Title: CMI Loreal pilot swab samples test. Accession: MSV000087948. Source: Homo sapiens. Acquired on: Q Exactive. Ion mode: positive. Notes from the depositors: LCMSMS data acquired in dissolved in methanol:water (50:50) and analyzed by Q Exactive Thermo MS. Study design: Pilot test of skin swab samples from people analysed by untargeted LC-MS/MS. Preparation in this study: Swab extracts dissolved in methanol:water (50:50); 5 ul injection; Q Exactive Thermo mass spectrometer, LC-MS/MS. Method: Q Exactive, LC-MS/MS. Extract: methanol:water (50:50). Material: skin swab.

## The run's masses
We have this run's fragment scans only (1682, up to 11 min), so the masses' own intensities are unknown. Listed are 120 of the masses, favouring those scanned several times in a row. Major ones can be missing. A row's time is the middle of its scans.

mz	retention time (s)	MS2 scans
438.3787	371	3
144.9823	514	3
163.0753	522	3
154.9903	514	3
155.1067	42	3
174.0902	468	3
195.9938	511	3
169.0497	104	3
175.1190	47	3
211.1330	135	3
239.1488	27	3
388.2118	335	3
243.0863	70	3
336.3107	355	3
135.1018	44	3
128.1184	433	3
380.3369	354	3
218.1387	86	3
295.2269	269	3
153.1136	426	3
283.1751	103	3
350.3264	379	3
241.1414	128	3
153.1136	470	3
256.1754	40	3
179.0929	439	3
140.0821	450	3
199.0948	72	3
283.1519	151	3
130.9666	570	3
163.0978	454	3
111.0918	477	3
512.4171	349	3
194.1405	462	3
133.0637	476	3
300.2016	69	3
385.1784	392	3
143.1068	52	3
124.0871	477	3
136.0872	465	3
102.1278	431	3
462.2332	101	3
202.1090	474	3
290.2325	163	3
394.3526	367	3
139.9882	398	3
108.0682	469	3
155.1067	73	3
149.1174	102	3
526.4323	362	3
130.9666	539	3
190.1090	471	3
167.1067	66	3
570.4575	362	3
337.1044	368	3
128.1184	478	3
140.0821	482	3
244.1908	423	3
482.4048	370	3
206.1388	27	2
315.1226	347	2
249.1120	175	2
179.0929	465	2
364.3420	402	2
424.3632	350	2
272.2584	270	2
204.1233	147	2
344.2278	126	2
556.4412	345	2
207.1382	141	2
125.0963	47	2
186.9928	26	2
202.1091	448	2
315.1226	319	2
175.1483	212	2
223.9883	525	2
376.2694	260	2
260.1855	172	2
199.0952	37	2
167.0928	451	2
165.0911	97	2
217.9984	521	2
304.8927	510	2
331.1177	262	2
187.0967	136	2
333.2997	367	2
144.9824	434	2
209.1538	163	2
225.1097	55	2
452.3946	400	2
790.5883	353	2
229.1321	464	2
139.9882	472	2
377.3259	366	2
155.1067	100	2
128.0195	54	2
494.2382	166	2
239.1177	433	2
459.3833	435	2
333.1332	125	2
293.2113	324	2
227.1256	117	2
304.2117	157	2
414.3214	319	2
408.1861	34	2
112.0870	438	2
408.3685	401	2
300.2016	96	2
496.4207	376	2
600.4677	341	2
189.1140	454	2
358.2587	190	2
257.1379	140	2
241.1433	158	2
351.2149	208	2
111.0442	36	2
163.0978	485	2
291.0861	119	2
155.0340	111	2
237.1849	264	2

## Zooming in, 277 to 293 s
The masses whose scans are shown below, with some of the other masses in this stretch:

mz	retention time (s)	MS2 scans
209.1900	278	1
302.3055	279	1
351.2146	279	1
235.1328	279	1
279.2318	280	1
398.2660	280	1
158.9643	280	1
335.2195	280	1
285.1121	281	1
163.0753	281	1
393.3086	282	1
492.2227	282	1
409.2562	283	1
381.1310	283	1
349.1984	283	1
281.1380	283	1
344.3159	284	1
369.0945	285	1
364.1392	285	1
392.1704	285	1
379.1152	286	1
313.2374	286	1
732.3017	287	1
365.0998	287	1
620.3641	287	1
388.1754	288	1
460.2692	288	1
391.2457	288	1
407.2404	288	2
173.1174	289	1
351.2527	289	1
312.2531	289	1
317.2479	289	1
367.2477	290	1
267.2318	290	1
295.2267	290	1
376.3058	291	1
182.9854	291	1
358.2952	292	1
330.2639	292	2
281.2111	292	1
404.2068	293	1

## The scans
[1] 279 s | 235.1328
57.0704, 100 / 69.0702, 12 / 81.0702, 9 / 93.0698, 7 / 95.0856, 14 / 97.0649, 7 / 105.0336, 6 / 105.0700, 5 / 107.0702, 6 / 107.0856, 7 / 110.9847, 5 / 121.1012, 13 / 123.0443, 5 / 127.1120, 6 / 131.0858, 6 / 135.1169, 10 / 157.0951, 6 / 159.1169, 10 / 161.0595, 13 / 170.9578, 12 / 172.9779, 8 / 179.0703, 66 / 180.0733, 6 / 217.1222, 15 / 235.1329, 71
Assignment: Ion formula C14H19O3+; adduct and structure open. Estimated probability 1.00.
Peak formulas, by exact mass: 57.0704 = C4H9+; 69.0702 = C5H9+; 81.0702 = C6H9+; 93.0698 = C7H9+; 95.0856 = C7H11+; 97.0649 = C6H9O+; 105.0336 = C7H5O+; 105.0700 = C8H9+; 107.0702 = C4H11O3+; 107.0856 = C8H11+; 121.1012 = C9H13+; 123.0443 = C7H7O2+; 127.1120 = C8H15O+; 131.0858 = C10H11+; 135.1169 = C10H15+; 159.1169 = C12H15+; 161.0595 = C10H9O2+; 179.0703 = C10H11O3+; 217.1222 = C14H17O2+; 235.1329 = C14H19O3+ (precursor)

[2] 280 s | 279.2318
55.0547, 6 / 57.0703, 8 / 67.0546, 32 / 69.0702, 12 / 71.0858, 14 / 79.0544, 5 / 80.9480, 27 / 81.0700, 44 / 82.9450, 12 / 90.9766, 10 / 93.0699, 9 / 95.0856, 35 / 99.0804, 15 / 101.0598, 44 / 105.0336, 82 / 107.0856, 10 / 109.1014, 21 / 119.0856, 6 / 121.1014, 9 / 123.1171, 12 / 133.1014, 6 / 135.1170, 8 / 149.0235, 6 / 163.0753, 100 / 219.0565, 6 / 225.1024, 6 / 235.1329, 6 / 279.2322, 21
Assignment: Ion formula C18H31O2+; adduct and structure open. Estimated probability 0.98.
Peak formulas, by exact mass: 55.0547 = C4H7+; 57.0703 = C4H9+; 67.0546 = C5H7+; 69.0702 = C5H9+; 71.0858 = C5H11+; 79.0544 = C6H7+; 81.0700 = C6H9+; 93.0699 = C7H9+; 95.0856 = C7H11+; 99.0804 = C6H11O+; 101.0598 = C5H9O2+; 105.0336 = C7H5O+; 107.0856 = C8H11+; 109.1014 = C8H13+; 119.0856 = C9H11+; 121.1014 = C9H13+; 123.1171 = C9H15+; 133.1014 = C10H13+; 135.1170 = C10H15+; 279.2322 = C18H31O2+ (precursor)

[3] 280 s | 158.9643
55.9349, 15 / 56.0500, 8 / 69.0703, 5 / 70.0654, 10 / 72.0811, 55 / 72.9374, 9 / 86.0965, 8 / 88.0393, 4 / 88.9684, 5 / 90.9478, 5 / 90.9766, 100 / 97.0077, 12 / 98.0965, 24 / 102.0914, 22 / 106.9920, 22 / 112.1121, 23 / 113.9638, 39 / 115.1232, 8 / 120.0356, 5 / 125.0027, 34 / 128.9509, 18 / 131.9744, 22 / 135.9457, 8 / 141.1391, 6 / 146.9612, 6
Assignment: No confident match or formula.

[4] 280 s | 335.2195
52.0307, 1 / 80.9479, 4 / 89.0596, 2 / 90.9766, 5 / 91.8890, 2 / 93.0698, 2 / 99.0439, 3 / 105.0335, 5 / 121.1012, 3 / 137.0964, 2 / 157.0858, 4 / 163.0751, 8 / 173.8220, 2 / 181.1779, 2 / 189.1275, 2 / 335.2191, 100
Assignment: Ion formula probably C18H32NaO4+. A better scan would help confirm this. Estimated probability 0.69.
Peak formulas, by exact mass: 93.0698 = C7H9+; 99.0439 = C5H7O2+; 105.0335 = C7H5O+; 121.1012 = C9H13+; 137.0964 = C9H13O+; 157.0858 = C8H13O3+; 163.0751 = C10H11O2+; 335.2191 = C18H32NaO4+ (precursor)

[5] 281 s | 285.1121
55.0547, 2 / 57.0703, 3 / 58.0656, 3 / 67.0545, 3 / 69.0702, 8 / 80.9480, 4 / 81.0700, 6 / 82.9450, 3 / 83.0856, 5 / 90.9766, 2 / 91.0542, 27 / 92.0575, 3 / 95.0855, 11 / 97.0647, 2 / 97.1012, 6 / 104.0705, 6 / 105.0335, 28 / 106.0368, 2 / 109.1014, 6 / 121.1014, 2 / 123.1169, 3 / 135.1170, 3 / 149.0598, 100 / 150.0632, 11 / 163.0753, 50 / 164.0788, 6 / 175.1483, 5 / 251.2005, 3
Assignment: C17H17O4+; most likely C17H16O4 as [M+H]+. No structure assigned. Estimated probability 0.97. Likely class: Benzene and substituted derivatives.
Possible structures for C17H16O4 [M+H]+ (probability): 2-(2-phenylacetyl)oxyethyl benzoate, O=C(Cc1ccccc1)OCCOC(=O)c1ccccc1: 0.51; something else: 0.49
Peak formulas, by exact mass: 69.0702 = C5H9+; 81.0700 = C6H9+; 83.0856 = C6H11+; 91.0542 = C7H7+; 95.0855 = C7H11+; 105.0335 = C7H5O+; 149.0598 = C9H9O2+; 163.0753 = C10H11O2+

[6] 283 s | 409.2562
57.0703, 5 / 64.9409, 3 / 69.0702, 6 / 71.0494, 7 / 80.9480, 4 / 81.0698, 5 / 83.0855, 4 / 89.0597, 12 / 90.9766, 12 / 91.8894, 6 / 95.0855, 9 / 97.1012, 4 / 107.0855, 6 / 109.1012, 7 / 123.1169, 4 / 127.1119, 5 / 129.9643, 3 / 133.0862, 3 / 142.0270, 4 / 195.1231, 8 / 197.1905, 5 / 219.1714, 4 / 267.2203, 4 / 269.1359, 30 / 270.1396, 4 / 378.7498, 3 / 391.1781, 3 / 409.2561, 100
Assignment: Ion formula probably C21H38NaO6+. This ion alone may not settle the call. Estimated probability 0.67.
Peak formulas, by exact mass: 57.0703 = C4H9+; 69.0702 = C5H9+; 71.0494 = C4H7O+; 81.0698 = C6H9+; 83.0855 = C6H11+; 95.0855 = C7H11+; 97.1012 = C7H13+; 107.0855 = C8H11+; 109.1012 = C8H13+; 123.1169 = C9H15+; 127.1119 = C8H15O+; 142.0270 = C6H6O4+•; 195.1231 = C8H19O5+; 197.1905 = C13H25O+; 219.1714 = C13H24NaO+; 269.1359 = C12H22NaO5+; 409.2561 = C21H38NaO6+ (precursor)

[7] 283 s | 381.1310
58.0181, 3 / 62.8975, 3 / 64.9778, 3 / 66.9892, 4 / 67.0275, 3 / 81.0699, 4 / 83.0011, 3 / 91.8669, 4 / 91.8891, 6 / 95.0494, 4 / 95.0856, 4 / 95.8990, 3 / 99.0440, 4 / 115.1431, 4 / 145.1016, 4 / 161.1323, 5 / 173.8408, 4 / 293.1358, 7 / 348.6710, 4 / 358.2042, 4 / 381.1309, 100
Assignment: Ion formula probably C20H22NaO6+. A better scan would help confirm this.

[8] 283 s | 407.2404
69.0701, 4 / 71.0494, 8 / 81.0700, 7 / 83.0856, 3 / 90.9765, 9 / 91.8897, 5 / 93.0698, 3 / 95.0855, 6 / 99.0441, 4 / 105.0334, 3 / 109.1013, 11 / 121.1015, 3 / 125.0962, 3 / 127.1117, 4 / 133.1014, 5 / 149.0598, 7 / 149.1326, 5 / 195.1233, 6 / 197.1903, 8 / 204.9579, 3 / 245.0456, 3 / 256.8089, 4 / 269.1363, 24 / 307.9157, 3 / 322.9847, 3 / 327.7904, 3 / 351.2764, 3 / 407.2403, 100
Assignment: Ion formula probably C21H36NaO6+. Estimated probability 0.59.
Peak formulas, by exact mass: 69.0701 = C5H9+; 71.0494 = C4H7O+; 81.0700 = C6H9+; 83.0856 = C6H11+; 93.0698 = C7H9+; 95.0855 = C7H11+; 99.0441 = C5H7O2+; 105.0334 = C7H5O+; 109.1013 = C8H13+; 121.1015 = C9H13+; 125.0962 = C8H13O+; 127.1117 = C8H15O+; 133.1014 = C10H13+; 149.0598 = C9H9O2+; 149.1326 = C11H17+; 195.1233 = C8H19O5+; 197.1903 = C13H25O+; 269.1363 = C12H22NaO5+; 407.2403 = C21H36NaO6+ (precursor)

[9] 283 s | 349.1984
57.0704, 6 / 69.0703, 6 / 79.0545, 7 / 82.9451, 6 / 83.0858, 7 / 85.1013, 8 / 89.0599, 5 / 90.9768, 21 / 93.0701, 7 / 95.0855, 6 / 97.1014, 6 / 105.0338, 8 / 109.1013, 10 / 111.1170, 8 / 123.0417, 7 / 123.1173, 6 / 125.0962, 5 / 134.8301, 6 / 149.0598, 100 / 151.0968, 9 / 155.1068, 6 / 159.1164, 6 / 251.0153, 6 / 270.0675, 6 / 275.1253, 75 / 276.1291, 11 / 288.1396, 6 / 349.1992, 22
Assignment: Ion formula probably C18H30NaO5+. This ion alone may not settle the call. Estimated probability 0.84.
Peak formulas, by exact mass: 57.0704 = C4H9+; 69.0703 = C5H9+; 79.0545 = C6H7+; 83.0858 = C6H11+; 85.1013 = C6H13+; 93.0701 = C7H9+; 95.0855 = C7H11+; 97.1014 = C7H13+; 105.0338 = C7H5O+; 109.1013 = C8H13+; 111.1170 = C8H15+; 123.0417 = C5H8NaO2+; 123.1173 = C9H15+; 125.0962 = C8H13O+; 149.0598 = C9H9O2+; 151.0968 = C6H15O4+; 155.1068 = C9H15O2+; 159.1164 = C12H15+; 275.1253 = C14H20NaO4+; 349.1992 = C18H30NaO5+ (precursor)

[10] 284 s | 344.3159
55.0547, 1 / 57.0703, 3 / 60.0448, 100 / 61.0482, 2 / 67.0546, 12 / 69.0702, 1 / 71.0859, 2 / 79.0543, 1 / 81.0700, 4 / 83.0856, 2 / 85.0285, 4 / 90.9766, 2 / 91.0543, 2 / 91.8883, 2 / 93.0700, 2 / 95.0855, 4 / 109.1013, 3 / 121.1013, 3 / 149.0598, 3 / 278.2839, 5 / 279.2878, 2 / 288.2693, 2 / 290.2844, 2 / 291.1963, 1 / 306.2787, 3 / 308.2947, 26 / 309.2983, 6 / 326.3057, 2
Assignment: C20H42NO3+; most likely C20H41NO3 as [M+H]+. No structure assigned. Estimated probability 0.95.
Peak formulas, by exact mass: 60.0448 = C2H6NO+; 67.0546 = C5H7+; 81.0700 = C6H9+; 95.0855 = C7H11+; 278.2839 = C19H36N+; 308.2947 = C20H38NO+

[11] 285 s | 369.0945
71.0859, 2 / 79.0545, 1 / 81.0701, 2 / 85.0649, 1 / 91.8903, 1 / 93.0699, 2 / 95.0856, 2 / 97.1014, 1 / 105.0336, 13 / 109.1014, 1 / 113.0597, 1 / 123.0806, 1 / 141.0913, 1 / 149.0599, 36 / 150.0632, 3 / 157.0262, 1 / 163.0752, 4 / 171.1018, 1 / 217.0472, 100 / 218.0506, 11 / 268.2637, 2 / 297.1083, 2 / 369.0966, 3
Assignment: C18H18NaO7+; most likely C18H18O7 as [M+Na]+. No structure assigned. This ion alone may not settle the call. Estimated probability 0.93.
Peak formulas, by exact mass: 105.0336 = C7H5O+; 149.0599 = C9H9O2+; 163.0752 = C10H11O2+; 217.0472 = C10H10NaO4+; 369.0966 = C18H18NaO7+ (precursor)

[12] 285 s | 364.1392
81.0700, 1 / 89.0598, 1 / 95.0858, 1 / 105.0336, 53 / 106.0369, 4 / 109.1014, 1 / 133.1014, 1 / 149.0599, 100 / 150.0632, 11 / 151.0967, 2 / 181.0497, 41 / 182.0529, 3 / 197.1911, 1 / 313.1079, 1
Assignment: Elutes with scan 11, and the two masses fit one molecule, C18H18O7, as [M+Na]+ there and [M+NH4]+ here. So this ion is probably C18H22NO7+.
Peak formulas, by exact mass: 105.0336 = C7H5O+; 149.0599 = C9H9O2+; 181.0497 = C9H9O4+

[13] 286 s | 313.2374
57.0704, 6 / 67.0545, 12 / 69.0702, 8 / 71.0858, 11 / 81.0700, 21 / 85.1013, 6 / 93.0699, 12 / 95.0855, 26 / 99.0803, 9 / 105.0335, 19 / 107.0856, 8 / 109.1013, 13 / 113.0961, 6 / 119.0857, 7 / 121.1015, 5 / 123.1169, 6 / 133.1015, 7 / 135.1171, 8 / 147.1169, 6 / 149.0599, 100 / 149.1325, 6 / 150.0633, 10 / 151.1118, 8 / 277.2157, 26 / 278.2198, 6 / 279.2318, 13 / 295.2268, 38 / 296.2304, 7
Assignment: Tentatively the lipid FA 18:2;O2 (C18H32O4, [M+H]+). Estimated probability 0.51.
Peak formulas, by exact mass: 57.0704 = C4H9+; 67.0545 = C5H7+; 69.0702 = C5H9+; 71.0858 = C5H11+; 81.0700 = C6H9+; 85.1013 = C6H13+; 93.0699 = C7H9+; 95.0855 = C7H11+; 99.0803 = C6H11O+; 105.0335 = C7H5O+; 107.0856 = C8H11+; 109.1013 = C8H13+; 113.0961 = C7H13O+; 119.0857 = C9H11+; 121.1015 = C9H13+; 123.1169 = C9H15+; 133.1015 = C10H13+; 135.1171 = C10H15+; 147.1169 = C11H15+; 149.0599 = C9H9O2+; 149.1325 = C11H17+; 151.1118 = C10H15O+; 277.2157 = C18H29O2+; 295.2268 = C18H31O3+

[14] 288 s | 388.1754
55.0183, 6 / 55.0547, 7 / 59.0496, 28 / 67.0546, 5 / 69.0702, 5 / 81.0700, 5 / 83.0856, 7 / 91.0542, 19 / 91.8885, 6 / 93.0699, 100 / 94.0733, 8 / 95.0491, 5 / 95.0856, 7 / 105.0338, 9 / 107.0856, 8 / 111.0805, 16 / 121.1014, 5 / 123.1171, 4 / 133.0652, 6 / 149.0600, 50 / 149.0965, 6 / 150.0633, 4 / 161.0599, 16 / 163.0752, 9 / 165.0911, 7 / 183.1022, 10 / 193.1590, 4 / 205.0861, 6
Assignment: C21H26NO6+; most likely C21H22O6 as [M+NH4]+. No structure assigned. Estimated probability 0.94.
Peak formulas, by exact mass: 55.0183 = C3H3O+; 55.0547 = C4H7+; 59.0496 = C3H7O+; 67.0546 = C5H7+; 69.0702 = C5H9+; 81.0700 = C6H9+; 83.0856 = C6H11+; 91.0542 = C7H7+; 93.0699 = C7H9+; 95.0491 = C6H7O+; 95.0856 = C7H11+; 105.0338 = C7H5O+; 107.0856 = C8H11+; 111.0805 = C7H11O+; 121.1014 = C9H13+; 123.1171 = C9H15+; 133.0652 = C9H9O+; 149.0600 = C9H9O2+; 149.0965 = C10H13O+; 161.0599 = C10H9O2+; 163.0752 = C10H11O2+; 165.0911 = C10H13O2+; 183.1022 = C10H15O3+; 193.1590 = C13H21O+; 205.0861 = C12H13O3+

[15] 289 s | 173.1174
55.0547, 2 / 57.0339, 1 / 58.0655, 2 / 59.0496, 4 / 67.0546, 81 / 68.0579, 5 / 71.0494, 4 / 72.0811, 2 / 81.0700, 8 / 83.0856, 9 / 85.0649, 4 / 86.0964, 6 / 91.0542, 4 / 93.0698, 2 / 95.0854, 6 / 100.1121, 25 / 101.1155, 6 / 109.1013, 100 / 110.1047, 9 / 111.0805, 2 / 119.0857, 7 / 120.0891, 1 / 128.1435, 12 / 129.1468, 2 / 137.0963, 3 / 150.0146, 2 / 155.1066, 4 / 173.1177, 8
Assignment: C9H17O3+; most likely C9H16O3 as [M+H]+. No structure assigned. Estimated probability 0.94.
Peak formulas, by exact mass: 59.0496 = C3H7O+; 67.0546 = C5H7+; 81.0700 = C6H9+; 83.0856 = C6H11+; 85.0649 = C5H9O+; 91.0542 = C7H7+; 95.0854 = C7H11+; 109.1013 = C8H13+; 119.0857 = C9H11+; 173.1177 = C9H17O3+ (precursor)

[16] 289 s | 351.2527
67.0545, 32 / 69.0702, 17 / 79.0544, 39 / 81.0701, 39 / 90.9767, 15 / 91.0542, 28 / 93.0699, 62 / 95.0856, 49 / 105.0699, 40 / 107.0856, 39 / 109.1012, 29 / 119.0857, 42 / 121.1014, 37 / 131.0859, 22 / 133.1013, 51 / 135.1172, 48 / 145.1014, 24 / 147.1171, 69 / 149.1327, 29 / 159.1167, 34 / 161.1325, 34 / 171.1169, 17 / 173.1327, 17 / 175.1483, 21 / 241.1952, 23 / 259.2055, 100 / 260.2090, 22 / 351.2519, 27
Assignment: Ion formula C21H35O4+; adduct and structure open. Estimated probability 1.00.
Peak formulas, by exact mass: 67.0545 = C5H7+; 69.0702 = C5H9+; 79.0544 = C6H7+; 81.0701 = C6H9+; 91.0542 = C7H7+; 93.0699 = C7H9+; 95.0856 = C7H11+; 105.0699 = C8H9+; 107.0856 = C8H11+; 109.1012 = C8H13+; 119.0857 = C9H11+; 121.1014 = C9H13+; 131.0859 = C10H11+; 133.1013 = C10H13+; 135.1172 = C10H15+; 145.1014 = C11H13+; 147.1171 = C11H15+; 149.1327 = C11H17+; 159.1167 = C12H15+; 161.1325 = C12H17+; 171.1169 = C13H15+; 173.1327 = C13H17+; 175.1483 = C13H19+; 241.1952 = C18H25+; 259.2055 = C18H27O+; 351.2519 = C21H35O4+ (precursor)

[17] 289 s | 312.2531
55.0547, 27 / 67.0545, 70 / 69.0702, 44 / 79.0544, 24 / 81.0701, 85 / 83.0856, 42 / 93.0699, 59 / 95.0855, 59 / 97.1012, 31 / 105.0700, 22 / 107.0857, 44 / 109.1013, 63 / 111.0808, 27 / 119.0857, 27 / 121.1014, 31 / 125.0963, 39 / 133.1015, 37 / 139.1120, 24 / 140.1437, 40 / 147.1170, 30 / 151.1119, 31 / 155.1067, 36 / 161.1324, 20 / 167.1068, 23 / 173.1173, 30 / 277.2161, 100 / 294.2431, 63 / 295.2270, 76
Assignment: Ion formula C18H34NO3+; adduct and structure open. Estimated probability 1.00.
Peak formulas, by exact mass: 55.0547 = C4H7+; 67.0545 = C5H7+; 69.0702 = C5H9+; 79.0544 = C6H7+; 81.0701 = C6H9+; 83.0856 = C6H11+; 93.0699 = C7H9+; 95.0855 = C7H11+; 97.1012 = C7H13+; 105.0700 = C8H9+; 107.0857 = C8H11+; 109.1013 = C8H13+; 111.0808 = C7H11O+; 119.0857 = C9H11+; 121.1014 = C9H13+; 125.0963 = C8H13O+; 133.1015 = C10H13+; 139.1120 = C9H15O+; 147.1170 = C11H15+; 151.1119 = C10H15O+; 155.1067 = C9H15O2+; 161.1324 = C12H17+; 167.1068 = C10H15O2+; 173.1173 = C9H17O3+; 277.2161 = C18H29O2+; 294.2431 = C18H32NO2+; 295.2270 = C18H31O3+

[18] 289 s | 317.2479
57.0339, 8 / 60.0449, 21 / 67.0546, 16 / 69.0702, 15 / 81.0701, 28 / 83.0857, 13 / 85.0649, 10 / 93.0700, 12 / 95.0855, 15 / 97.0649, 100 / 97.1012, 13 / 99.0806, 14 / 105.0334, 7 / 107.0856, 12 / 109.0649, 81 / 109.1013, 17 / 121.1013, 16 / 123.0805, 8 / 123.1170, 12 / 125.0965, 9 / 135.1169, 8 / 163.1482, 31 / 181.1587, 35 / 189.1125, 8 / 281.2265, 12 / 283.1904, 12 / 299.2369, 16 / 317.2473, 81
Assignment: C21H33O2+; most likely C21H32O2 as [M+H]+. No structure assigned. Estimated probability 0.95.
Possible structures for C21H32O2 [M+H]+ (probability): 20-hydroxypregn-4-en-3-one, CC(O)C1CCC2C3CCC4=CC(=O)CCC4(C)C3CCC12C: 0.09; Calusterone, CC1CC2=CC(=O)CCC2(C)C2CCC3(C)C(CCC3(C)O)C12: 0.07; something else: 0.84
Peak formulas, by exact mass: 57.0339 = C3H5O+; 67.0546 = C5H7+; 69.0702 = C5H9+; 81.0701 = C6H9+; 83.0857 = C6H11+; 85.0649 = C5H9O+; 93.0700 = C7H9+; 95.0855 = C7H11+; 97.0649 = C6H9O+; 97.1012 = C7H13+; 99.0806 = C6H11O+; 105.0334 = C7H5O+; 107.0856 = C8H11+; 109.0649 = C7H9O+; 109.1013 = C8H13+; 121.1013 = C9H13+; 123.0805 = C8H11O+; 123.1170 = C9H15+; 125.0965 = C8H13O+; 135.1169 = C10H15+; 163.1482 = C12H19+; 181.1587 = C12H21O+; 281.2265 = C21H29+; 299.2369 = C21H31O+; 317.2473 = C21H33O2+ (precursor)

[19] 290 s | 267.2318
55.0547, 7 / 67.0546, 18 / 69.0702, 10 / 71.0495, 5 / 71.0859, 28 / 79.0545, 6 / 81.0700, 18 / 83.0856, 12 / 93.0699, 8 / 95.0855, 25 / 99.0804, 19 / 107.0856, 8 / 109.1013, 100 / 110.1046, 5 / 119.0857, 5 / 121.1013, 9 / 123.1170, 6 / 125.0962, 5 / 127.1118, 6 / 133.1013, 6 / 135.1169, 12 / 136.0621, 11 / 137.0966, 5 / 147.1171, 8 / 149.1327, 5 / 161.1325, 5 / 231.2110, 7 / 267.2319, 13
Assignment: C17H31O2+; most likely C17H30O2 as [M+H]+. No structure assigned. Estimated probability 0.76.
Peak formulas, by exact mass: 55.0547 = C4H7+; 67.0546 = C5H7+; 69.0702 = C5H9+; 71.0495 = C4H7O+; 71.0859 = C5H11+; 79.0545 = C6H7+; 81.0700 = C6H9+; 83.0856 = C6H11+; 93.0699 = C7H9+; 95.0855 = C7H11+; 99.0804 = C6H11O+; 107.0856 = C8H11+; 109.1013 = C8H13+; 119.0857 = C9H11+; 121.1013 = C9H13+; 123.1170 = C9H15+; 125.0962 = C8H13O+; 127.1118 = C8H15O+; 133.1013 = C10H13+; 135.1169 = C10H15+; 137.0966 = C9H13O+; 149.1327 = C11H17+; 231.2110 = C17H27+; 267.2319 = C17H31O2+ (precursor)

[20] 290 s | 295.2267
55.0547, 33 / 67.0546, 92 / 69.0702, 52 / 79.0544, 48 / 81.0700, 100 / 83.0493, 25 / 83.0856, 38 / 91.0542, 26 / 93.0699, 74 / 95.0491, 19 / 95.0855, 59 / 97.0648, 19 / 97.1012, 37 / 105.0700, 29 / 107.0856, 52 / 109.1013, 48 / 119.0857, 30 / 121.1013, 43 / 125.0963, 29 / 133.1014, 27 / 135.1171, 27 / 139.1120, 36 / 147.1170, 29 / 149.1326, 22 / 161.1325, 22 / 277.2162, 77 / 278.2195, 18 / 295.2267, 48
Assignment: Appears at about the same time as scan 13, and together they fit one molecule, C18H32O4, as [M+H]+ there and [M+H-H2O]+ here. So this ion is probably C18H31O3+.
Peak formulas, by exact mass: 55.0547 = C4H7+; 67.0546 = C5H7+; 69.0702 = C5H9+; 79.0544 = C6H7+; 81.0700 = C6H9+; 83.0493 = C5H7O+; 83.0856 = C6H11+; 91.0542 = C7H7+; 93.0699 = C7H9+; 95.0491 = C6H7O+; 95.0855 = C7H11+; 97.0648 = C6H9O+; 97.1012 = C7H13+; 105.0700 = C8H9+; 107.0856 = C8H11+; 109.1013 = C8H13+; 119.0857 = C9H11+; 121.1013 = C9H13+; 125.0963 = C8H13O+; 133.1014 = C10H13+; 135.1171 = C10H15+; 139.1120 = C9H15O+; 147.1170 = C11H15+; 149.1326 = C11H17+; 161.1325 = C12H17+; 277.2162 = C18H29O2+; 295.2267 = C18H31O3+ (precursor)

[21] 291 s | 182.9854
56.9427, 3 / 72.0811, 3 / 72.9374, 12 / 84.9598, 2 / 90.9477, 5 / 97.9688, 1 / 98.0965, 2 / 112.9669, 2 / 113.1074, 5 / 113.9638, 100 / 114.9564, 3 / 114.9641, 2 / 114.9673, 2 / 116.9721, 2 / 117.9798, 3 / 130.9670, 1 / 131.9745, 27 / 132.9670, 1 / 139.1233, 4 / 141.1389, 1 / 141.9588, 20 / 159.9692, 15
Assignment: Likely inorganic or metal-containing ion. Estimated probability 0.80.

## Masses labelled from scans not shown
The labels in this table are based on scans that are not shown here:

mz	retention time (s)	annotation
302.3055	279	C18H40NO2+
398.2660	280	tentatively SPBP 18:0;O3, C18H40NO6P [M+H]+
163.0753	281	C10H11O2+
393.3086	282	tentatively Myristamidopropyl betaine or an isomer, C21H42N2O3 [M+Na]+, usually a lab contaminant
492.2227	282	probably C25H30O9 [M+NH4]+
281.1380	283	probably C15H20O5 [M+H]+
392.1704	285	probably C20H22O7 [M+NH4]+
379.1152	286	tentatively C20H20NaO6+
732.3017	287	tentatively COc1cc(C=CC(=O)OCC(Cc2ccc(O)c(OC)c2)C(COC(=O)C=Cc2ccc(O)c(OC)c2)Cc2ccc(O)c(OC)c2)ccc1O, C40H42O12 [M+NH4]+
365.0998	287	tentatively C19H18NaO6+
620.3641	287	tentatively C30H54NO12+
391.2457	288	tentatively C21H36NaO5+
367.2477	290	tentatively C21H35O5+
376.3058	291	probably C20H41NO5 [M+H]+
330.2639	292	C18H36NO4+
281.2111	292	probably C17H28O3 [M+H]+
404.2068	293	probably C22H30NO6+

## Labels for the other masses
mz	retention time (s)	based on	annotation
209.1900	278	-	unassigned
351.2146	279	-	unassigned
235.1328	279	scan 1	C14H19O3+
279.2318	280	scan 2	C18H31O2+
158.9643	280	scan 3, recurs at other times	unassigned (perhaps background, or a peak's tail)
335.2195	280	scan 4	tentatively C18H32NaO4+
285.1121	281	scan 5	probably C17H16O4 [M+H]+
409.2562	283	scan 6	tentatively C21H38NaO6+
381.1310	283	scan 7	tentatively C20H22NaO6+
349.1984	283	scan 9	tentatively C18H30NaO5+
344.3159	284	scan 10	probably C20H41NO3 [M+H]+
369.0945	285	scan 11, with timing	probably [M+Na]+ of the molecule that gives 364.1392 (C18H18O7)
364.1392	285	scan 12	probably C18H18O7 [M+NH4]+
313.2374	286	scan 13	tentatively FA 18:2;O2, C18H32O4 [M+H]+
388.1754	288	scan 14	probably C21H22O6 [M+NH4]+
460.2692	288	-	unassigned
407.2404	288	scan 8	tentatively C21H36NaO6+
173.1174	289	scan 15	probably C9H16O3 [M+H]+
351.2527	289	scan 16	C21H35O4+
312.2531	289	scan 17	C18H34NO3+
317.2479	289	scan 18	probably C21H32O2 [M+H]+
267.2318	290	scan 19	probably C17H30O2 [M+H]+
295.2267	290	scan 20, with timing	probably [M+H-H2O]+ of the molecule that gives 313.2374 (tentatively FA 18:2;O2)
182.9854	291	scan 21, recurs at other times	probably an inorganic or metal-containing ion (perhaps background, or a peak's tail)
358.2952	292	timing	probably [M+H-H2O]+ of the molecule that gives 376.3058 (C20H41NO5)

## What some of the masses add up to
- At 285 s, 2 masses probably come from one molecule, C18H18O7: 364.1392 [M+NH4]+ and 369.0945 [M+Na]+.
- At 286 s, 2 masses probably come from one molecule, tentatively FA 18:2;O2 (C18H32O4): 313.2374 [M+H]+ and 295.2267 [M+H-H2O]+.
- At 291 s, 2 masses probably come from one molecule, C20H41NO5: 376.3058 [M+H]+ and 358.2952 [M+H-H2O]+.